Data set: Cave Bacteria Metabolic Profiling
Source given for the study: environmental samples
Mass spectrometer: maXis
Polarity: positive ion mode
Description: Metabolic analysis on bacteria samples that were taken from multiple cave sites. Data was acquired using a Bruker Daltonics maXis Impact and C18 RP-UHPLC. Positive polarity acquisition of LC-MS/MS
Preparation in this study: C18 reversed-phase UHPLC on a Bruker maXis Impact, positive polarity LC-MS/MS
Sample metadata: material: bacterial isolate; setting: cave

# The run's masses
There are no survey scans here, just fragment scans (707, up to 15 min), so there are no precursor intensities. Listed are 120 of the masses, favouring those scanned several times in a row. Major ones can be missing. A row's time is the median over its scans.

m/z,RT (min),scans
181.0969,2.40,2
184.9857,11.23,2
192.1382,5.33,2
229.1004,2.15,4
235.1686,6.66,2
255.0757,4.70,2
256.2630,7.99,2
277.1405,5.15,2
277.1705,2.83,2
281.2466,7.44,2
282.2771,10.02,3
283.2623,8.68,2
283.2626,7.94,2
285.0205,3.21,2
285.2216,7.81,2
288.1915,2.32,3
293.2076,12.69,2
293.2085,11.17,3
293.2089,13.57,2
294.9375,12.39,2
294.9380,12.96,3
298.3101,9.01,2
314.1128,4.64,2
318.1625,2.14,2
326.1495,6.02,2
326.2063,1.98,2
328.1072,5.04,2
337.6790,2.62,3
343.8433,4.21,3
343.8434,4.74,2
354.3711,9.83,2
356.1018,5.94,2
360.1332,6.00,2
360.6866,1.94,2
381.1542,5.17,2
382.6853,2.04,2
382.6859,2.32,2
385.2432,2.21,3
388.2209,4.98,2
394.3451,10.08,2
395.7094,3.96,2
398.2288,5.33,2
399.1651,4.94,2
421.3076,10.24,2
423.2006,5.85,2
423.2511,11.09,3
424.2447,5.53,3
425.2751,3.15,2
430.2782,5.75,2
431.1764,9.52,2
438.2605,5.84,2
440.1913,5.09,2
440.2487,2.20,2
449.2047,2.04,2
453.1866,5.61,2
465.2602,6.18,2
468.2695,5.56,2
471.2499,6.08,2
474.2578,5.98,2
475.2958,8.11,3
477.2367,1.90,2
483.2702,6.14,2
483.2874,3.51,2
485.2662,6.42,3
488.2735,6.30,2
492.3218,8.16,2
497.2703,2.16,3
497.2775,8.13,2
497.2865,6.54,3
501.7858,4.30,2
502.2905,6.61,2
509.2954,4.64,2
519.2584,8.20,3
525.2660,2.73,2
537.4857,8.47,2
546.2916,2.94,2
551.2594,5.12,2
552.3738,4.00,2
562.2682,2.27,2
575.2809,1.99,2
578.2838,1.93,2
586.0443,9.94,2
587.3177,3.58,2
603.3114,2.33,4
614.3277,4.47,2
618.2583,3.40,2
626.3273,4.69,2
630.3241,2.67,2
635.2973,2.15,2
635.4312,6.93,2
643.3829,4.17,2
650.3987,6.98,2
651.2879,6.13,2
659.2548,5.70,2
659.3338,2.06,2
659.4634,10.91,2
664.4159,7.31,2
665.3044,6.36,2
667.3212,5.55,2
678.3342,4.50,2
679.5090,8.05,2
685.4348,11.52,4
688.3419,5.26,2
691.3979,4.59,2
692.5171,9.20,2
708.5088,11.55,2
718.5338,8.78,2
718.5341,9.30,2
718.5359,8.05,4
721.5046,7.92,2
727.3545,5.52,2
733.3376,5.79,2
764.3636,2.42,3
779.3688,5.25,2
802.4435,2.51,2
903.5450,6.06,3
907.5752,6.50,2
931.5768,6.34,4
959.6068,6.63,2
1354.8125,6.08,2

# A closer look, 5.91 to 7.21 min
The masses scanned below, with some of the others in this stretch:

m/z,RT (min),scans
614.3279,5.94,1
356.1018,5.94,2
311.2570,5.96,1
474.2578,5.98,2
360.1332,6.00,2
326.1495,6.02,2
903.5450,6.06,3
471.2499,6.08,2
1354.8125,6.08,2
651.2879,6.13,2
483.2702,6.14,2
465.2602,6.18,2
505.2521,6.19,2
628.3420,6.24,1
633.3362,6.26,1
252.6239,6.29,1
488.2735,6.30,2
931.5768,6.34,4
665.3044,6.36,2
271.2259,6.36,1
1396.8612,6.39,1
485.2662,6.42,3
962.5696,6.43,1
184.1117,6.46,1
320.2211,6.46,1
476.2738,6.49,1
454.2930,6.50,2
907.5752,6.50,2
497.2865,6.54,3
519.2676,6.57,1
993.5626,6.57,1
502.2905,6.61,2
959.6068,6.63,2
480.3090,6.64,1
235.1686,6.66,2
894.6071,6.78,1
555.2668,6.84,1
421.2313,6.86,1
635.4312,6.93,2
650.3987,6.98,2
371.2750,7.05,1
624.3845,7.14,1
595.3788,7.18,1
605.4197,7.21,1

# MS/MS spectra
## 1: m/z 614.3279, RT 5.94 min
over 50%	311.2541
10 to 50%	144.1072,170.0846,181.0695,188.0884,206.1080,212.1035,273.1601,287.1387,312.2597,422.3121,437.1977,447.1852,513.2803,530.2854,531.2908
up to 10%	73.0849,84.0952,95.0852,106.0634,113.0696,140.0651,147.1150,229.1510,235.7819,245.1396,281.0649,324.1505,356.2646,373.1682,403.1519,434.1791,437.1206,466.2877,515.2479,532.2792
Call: Ion formula probably C27H53NO12P+. This ion alone may not settle the call.
Peaks: 95.0852 C7H11+; 106.0634 C7H8N+; 181.0695 C6H13O6+; 212.1035 C7H19NO4P+; 245.1396 C12H21O5+; 273.1601 C14H26O3P+; 287.1387 C14H24O4P+; 422.3121 C21H44NO7+; 434.1791 C15H33NO11P+; 466.2877 C22H45NO7P+; 513.2803 C23H46O10P+; 530.2854 C26H45NO8P+

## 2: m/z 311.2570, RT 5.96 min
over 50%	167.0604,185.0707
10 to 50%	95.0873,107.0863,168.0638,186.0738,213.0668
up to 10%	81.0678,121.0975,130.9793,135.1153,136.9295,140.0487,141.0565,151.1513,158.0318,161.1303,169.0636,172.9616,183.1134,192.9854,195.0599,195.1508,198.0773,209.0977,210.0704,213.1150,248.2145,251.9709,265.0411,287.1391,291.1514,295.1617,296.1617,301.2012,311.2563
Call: Ion formula probably C19H35O3+. May be an in-source fragment. Some main peaks are unassigned, so the spectrum may be mixed.

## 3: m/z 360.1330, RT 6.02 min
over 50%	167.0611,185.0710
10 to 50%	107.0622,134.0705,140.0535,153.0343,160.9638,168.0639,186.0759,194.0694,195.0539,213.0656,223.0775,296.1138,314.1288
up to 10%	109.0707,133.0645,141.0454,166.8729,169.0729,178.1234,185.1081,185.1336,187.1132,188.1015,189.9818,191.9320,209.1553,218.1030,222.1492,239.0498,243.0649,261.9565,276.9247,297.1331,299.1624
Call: Tentatively O=C(NC(Cc1ccccc1)C(=O)O)c1nccc2c1[nH]c1ccccc12 (C21H17N3O3, [M+H]+). A better scan would help confirm this.
Candidates for C21H17N3O3 [M+H]+, with the chance of each: O=C(NC(Cc1ccccc1)C(=O)O)c1nccc2c1[nH]c1ccccc12, p=69%; O=C(NC(Cc1ccccc1)C(=O)O)c1cc2c(cn1)[nH]c1ccccc12, p=6%; something else, p=25%
Peaks: 107.0622 C6H7N2+; 133.0645 C9H9O+; 134.0705 C7H8N3+; 141.0454 C9H5N2+; 167.0611 C11H7N2+; 185.0710 C11H9N2O+; 185.1081 C12H13N2+; 195.0539 C12H7N2O+; 213.0656 C12H9N2O2+; 223.0775 C15H11O2+; 314.1288 C20H16N3O+ (CH2O2 lost)

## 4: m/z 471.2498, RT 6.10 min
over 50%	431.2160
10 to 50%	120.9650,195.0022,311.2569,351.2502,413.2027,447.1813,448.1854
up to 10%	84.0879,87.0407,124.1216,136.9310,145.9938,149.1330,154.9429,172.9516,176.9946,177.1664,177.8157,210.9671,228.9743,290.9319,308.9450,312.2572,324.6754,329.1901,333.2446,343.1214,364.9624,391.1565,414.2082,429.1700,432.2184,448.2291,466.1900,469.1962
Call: Ion formula probably C22H41NaO7P+. This ion alone may not settle the call.
Peaks: 195.0022 C3H9NaO6P+; 413.2027 C19H35NaO6P+ (C3H6O lost)

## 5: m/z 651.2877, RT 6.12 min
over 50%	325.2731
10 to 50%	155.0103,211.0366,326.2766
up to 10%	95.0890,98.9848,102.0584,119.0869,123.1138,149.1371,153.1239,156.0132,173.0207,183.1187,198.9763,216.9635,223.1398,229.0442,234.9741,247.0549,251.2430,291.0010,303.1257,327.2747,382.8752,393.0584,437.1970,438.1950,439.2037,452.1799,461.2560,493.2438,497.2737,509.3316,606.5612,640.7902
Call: Ion formula probably C26H53O14P2+.
Candidates for C26H52O14P2 [M+H]+, with the chance of each: CCCCCCCC=CCCCCCCCC(=O)OCC(O)COP(=O)(O)OCC(O)COP(=O)(O)OCC(O)CO (in silico), p=15%; something else, p=85%
Peaks: 98.9848 H4O4P+; 155.0103 C3H8O5P+; 173.0207 C3H10O6P+; 211.0366 C6H12O6P+; 325.2731 C20H37O3+

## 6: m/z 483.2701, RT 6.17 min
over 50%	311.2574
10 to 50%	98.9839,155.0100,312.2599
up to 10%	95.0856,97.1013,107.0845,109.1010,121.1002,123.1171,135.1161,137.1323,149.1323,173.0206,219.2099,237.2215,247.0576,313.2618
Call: Tentatively the lipid LPG 16:1 (C22H43O9P, [M+H]+).
Peaks: 98.9839 H4O4P+; 121.1002 C9H13+; 135.1161 C10H15+; 155.0100 C3H8O5P+; 173.0206 C3H10O6P+; 237.2215 C16H29O+; 311.2574 C19H35O3+

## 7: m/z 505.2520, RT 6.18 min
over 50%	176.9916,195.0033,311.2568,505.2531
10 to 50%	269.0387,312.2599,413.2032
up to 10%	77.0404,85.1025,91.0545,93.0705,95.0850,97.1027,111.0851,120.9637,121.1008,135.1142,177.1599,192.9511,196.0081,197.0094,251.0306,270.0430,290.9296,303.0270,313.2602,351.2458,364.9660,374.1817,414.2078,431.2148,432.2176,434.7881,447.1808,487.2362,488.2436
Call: Comes out with scan 6, and together they fit one molecule, C22H43O9P, as [M+H]+ there and [M+Na]+ here. Lipid LPG 16:1 (C22H43O9P, [M+Na]+); chains and positions are not fixed.
Peaks: 97.1027 C7H13+; 121.1008 C9H13+; 176.9916 C3H7NaO5P+; 413.2032 C19H35NaO6P+ (C3H8O3 lost); 505.2531 C22H43NaO9P+ precursor

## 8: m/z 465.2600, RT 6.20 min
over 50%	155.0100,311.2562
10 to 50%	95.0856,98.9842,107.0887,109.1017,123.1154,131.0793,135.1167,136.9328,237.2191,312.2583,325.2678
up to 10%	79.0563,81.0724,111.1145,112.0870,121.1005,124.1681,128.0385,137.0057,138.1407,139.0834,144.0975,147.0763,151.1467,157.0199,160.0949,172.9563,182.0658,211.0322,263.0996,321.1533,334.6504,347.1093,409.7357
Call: Tentatively the lipid LPG 16:1 (C22H43O9P, [M+H-H2O]+).
Peaks: 95.0856 C7H11+; 98.9842 H4O4P+; 109.1017 C8H13+; 121.1005 C9H13+; 123.1154 C9H15+; 135.1167 C10H15+; 151.1467 C11H19+; 155.0100 C3H8O5P+; 237.2191 C16H29O+; 311.2562 C19H35O3+

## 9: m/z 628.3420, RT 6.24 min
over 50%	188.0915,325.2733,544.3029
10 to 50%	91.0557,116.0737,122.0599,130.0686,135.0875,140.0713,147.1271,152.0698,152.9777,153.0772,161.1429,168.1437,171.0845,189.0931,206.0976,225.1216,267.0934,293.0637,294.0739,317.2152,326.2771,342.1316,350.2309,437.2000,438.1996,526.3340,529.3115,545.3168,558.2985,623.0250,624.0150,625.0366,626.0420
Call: Ranked ion formulas (unconfirmed): C35H51NO7P+, score 0.15.

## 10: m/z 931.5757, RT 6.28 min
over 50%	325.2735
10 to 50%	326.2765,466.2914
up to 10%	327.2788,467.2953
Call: Ion formula probably C44H89N2O14P2+.

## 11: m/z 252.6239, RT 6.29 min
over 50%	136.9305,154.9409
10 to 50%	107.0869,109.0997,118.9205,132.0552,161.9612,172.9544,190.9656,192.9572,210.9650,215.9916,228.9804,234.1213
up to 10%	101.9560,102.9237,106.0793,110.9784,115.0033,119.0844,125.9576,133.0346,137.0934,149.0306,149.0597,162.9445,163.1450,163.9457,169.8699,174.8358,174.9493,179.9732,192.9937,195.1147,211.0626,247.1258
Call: Unknown.

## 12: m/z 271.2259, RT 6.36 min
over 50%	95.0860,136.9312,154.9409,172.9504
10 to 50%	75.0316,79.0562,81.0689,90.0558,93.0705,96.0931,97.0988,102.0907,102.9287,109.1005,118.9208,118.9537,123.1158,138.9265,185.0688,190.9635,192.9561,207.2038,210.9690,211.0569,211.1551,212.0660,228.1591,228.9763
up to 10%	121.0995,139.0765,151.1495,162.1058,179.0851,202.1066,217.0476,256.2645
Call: Ion formula probably C16H31O3+. A better scan would help confirm this. Some main peaks are unassigned, so the spectrum may be mixed.

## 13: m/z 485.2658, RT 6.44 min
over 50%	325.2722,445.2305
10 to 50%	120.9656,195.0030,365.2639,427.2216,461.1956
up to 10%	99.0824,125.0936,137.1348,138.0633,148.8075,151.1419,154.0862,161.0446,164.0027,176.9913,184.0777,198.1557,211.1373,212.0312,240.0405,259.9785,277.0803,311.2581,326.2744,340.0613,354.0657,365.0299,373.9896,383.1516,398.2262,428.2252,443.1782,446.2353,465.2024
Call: Ion formula probably C23H43NaO7P+. This ion alone may not settle the call.
Peaks: 99.0824 C6H11O+; 125.0936 C6H14NaO+; 176.9913 C3H7NaO5P+; 195.0030 C3H9NaO6P+; 277.0803 C9H19NaO6P+

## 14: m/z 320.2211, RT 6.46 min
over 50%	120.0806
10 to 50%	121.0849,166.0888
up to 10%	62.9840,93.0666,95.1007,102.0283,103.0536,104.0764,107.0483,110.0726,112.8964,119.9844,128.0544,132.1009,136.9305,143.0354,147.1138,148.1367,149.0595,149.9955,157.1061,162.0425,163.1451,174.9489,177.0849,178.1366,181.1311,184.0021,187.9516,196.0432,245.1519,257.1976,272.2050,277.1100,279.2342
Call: Likely Phe-C10:0, CCCCCCCCCC(=O)NC(Cc1ccccc1)C(=O)O or a close isomer (C19H29NO3, [M+H]+).
Candidates for C19H29NO3 [M+H]+, with the chance of each: Phe-C10:0, CCCCCCCCCC(=O)NC(Cc1ccccc1)C(=O)O, p=43%; 2-(3,7-dimethyloctanoylamino)-3-phenylpropanoic acid, CC(C)CCCC(C)CC(=O)NC(Cc1ccccc1)C(=O)O, p=5%; something else, p=52%
Peaks: 103.0536 C8H7+; 107.0483 C7H7O+; 120.0806 C8H10N+; 132.1009 C6H14NO2+; 149.0595 C9H9O2+; 245.1519 C16H21O2+ (C3H9NO lost)

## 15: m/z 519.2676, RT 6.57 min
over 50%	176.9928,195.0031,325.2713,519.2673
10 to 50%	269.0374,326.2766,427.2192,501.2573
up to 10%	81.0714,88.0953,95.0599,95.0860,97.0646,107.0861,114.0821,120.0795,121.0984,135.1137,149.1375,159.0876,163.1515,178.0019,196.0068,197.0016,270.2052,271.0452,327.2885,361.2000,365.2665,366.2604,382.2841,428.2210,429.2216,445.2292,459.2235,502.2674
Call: Ion C23H45NaO9P+, likely [M+Na]+ of C23H45O9P; structure open.
Peaks: 81.0714 C6H9+; 95.0860 C7H11+; 97.0646 C6H9O+; 107.0861 C8H11+; 195.0031 C3H9NaO6P+; 327.2885 C20H39O3+; 427.2192 C20H37NaO6P+ (C3H8O3 lost); 445.2292 C20H39NaO7P+ (C3H6O2 lost); 501.2573 C23H43NaO8P+ (H2O lost); 519.2673 C23H45NaO9P+ precursor

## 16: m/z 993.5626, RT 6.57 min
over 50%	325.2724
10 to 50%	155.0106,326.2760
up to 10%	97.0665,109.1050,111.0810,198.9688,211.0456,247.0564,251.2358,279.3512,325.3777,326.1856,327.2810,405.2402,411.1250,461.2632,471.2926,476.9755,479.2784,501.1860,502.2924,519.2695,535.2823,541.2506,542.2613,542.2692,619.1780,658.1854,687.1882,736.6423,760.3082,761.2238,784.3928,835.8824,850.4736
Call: Tentatively the lipid LPG 17:1 (C23H45O9P, [2M+H]+). This ion alone may not settle the call.
Peaks: 155.0106 C3H8O5P+; 251.2358 C17H31O+; 325.2724 C20H37O3+

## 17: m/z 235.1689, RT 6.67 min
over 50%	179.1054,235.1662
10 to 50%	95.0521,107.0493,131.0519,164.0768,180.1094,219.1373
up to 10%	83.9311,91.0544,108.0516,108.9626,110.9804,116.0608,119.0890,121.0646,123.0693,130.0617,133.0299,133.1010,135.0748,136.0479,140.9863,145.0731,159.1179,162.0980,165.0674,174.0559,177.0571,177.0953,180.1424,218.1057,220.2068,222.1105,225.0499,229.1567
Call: Ranked ion formulas (unconfirmed): C15H23O2+, score 0.34. Precursor loses C4H8 to 179.1054.

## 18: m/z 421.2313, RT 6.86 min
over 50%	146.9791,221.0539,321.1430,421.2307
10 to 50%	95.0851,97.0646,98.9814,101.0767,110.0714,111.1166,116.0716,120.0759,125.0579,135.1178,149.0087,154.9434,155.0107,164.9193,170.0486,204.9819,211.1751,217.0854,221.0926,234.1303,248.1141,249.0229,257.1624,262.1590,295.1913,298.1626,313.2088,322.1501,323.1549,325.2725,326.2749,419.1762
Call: Tentatively Tri(butoxyethyl)phosphate, CCCCOCCOP(=O)(OCCOCCCC)OCCOCCCC (C18H39O7P, [M+Na]+).
Candidates for C18H39O7P [M+Na]+, with the chance of each: Tri(butoxyethyl)phosphate, CCCCOCCOP(=O)(OCCOCCCC)OCCOCCCC, p=68%; tris[1-(2-methylpropoxy)ethyl] phosphate, CC(C)COC(C)OP(=O)(OC(C)OCC(C)C)OC(C)OCC(C)C, p=4%; something else, p=28%
Peaks: 97.0646 C6H9O+; 111.1166 C8H15+; 125.0579 C5H10NaO2+; 135.1178 C10H15+; 321.1430 C12H27NaO6P+; 325.2725 C18H38NaO3+ (HO4P lost); 421.2307 C18H39NaO7P+ precursor

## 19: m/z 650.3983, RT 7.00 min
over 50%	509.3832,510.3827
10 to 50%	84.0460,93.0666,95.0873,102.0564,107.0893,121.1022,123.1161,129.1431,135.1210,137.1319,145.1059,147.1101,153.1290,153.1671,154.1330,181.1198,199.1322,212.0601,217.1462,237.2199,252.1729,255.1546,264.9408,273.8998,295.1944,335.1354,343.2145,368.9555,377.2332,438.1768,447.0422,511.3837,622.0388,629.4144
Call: Ion formula probably C32H61NO10P+.
Peaks: 84.0460 C4H6NO+; 95.0873 C7H11+; 102.0564 C4H8NO2+; 121.1022 C9H13+; 123.1161 C9H15+; 137.1319 C10H17+; 153.1290 C10H17O+; 199.1322 C11H19O3+; 237.2199 C16H29O+; 509.3832 C30H53O6+; 510.3827 C29H52NO6+

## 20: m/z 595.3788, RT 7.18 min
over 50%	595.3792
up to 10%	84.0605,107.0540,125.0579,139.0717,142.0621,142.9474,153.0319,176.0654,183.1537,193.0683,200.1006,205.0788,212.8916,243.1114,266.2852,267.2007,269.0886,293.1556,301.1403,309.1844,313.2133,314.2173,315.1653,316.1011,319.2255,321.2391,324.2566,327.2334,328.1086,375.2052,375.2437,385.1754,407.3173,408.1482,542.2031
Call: Ion formula probably C31H56NaO9+. This ion alone may not settle the call.

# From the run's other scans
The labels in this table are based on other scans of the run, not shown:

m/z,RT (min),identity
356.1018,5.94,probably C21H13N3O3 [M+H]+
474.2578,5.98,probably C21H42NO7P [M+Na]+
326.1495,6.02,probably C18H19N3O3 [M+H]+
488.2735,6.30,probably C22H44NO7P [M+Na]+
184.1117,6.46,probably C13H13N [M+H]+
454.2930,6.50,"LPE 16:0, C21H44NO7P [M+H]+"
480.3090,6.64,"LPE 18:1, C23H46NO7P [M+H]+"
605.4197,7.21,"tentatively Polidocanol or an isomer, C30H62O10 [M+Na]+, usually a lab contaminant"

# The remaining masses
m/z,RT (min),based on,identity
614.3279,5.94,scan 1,tentatively C27H53NO12P+
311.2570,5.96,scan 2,tentatively C19H35O3+ (the spectrum may be mixed)
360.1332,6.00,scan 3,"tentatively O=C(NC(Cc1ccccc1)C(=O)O)c1nccc2c1[nH]c1ccccc12, C21H17N3O3 [M+H]+"
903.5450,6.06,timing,probably [2M+H]+ of the molecule that gives 474.2578 (C21H42NO7P)
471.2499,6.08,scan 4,tentatively C22H41NaO7P+
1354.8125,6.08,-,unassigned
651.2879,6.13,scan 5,tentatively C26H53O14P2+
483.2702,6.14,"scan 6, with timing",probably [M+H]+ of the molecule that gives 505.2521 (LPG 16:1)
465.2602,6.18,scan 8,"tentatively LPG 16:1, C22H43O9P [M+H-H2O]+"
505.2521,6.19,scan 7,"LPG 16:1, C22H43O9P [M+Na]+"
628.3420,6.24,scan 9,unassigned
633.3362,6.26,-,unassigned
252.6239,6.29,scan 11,unassigned
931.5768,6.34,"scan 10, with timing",probably [2M+H]+ of the molecule that gives 488.2735 (C22H44NO7P)
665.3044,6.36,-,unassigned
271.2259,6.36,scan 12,tentatively C16H31O3+ (the spectrum may be mixed)
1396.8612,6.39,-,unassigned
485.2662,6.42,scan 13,tentatively C23H43NaO7P+
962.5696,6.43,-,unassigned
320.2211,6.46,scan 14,"likely Phe-C10:0 or an isomer, C19H29NO3 [M+H]+"
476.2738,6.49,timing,probably [M+Na]+ of the molecule that gives 454.2930 (LPE 16:0)
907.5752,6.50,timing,probably [2M+H]+ of the molecule that gives 454.2930 (LPE 16:0)
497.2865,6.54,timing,probably [M+H]+ of the molecule that gives 993.5626 (tentatively LPG 17:1)
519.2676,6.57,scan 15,probably C23H45O9P [M+Na]+
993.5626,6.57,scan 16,"tentatively LPG 17:1, C23H45O9P [2M+H]+"
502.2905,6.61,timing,probably [M+Na]+ of the molecule that gives 480.3090 (LPE 18:1)
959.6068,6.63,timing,probably [2M+H]+ of the molecule that gives 480.3090 (LPE 18:1)
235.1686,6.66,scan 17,unassigned
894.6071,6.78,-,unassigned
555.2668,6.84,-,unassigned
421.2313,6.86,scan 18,"tentatively Tri(butoxyethyl)phosphate, C18H39O7P [M+Na]+, usually a lab contaminant"
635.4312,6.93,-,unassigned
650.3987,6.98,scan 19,tentatively C32H61NO10P+
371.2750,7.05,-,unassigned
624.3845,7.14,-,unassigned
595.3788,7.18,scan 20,tentatively C31H56NaO9+

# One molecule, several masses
- At 5.98 min, 2 masses probably come from one molecule, C21H42NO7P: 474.2578 [M+Na]+ and 903.5450 [2M+H]+.
- At 6.19 min, 2 masses probably come from one molecule, LPG 16:1 (C22H43O9P): 505.2521 [M+Na]+ and 483.2702 [M+H]+.
- At 6.30 min, 2 masses probably come from one molecule, C22H44NO7P: 488.2735 [M+Na]+ and 931.5768 [2M+H]+.
- At 6.50 min, 3 masses probably come from one molecule, LPE 16:0 (C21H44NO7P): 454.2930 [M+H]+, 476.2738 [M+Na]+ and 907.5752 [2M+H]+.
- At 6.57 min, 2 masses probably come from one molecule, tentatively LPG 17:1 (C23H45O9P): 993.5626 [2M+H]+ and 497.2865 [M+H]+.
- At 6.64 min, 3 masses probably come from one molecule, LPE 18:1 (C23H46NO7P): 480.3090 [M+H]+, 502.2905 [M+Na]+ and 959.6068 [2M+H]+.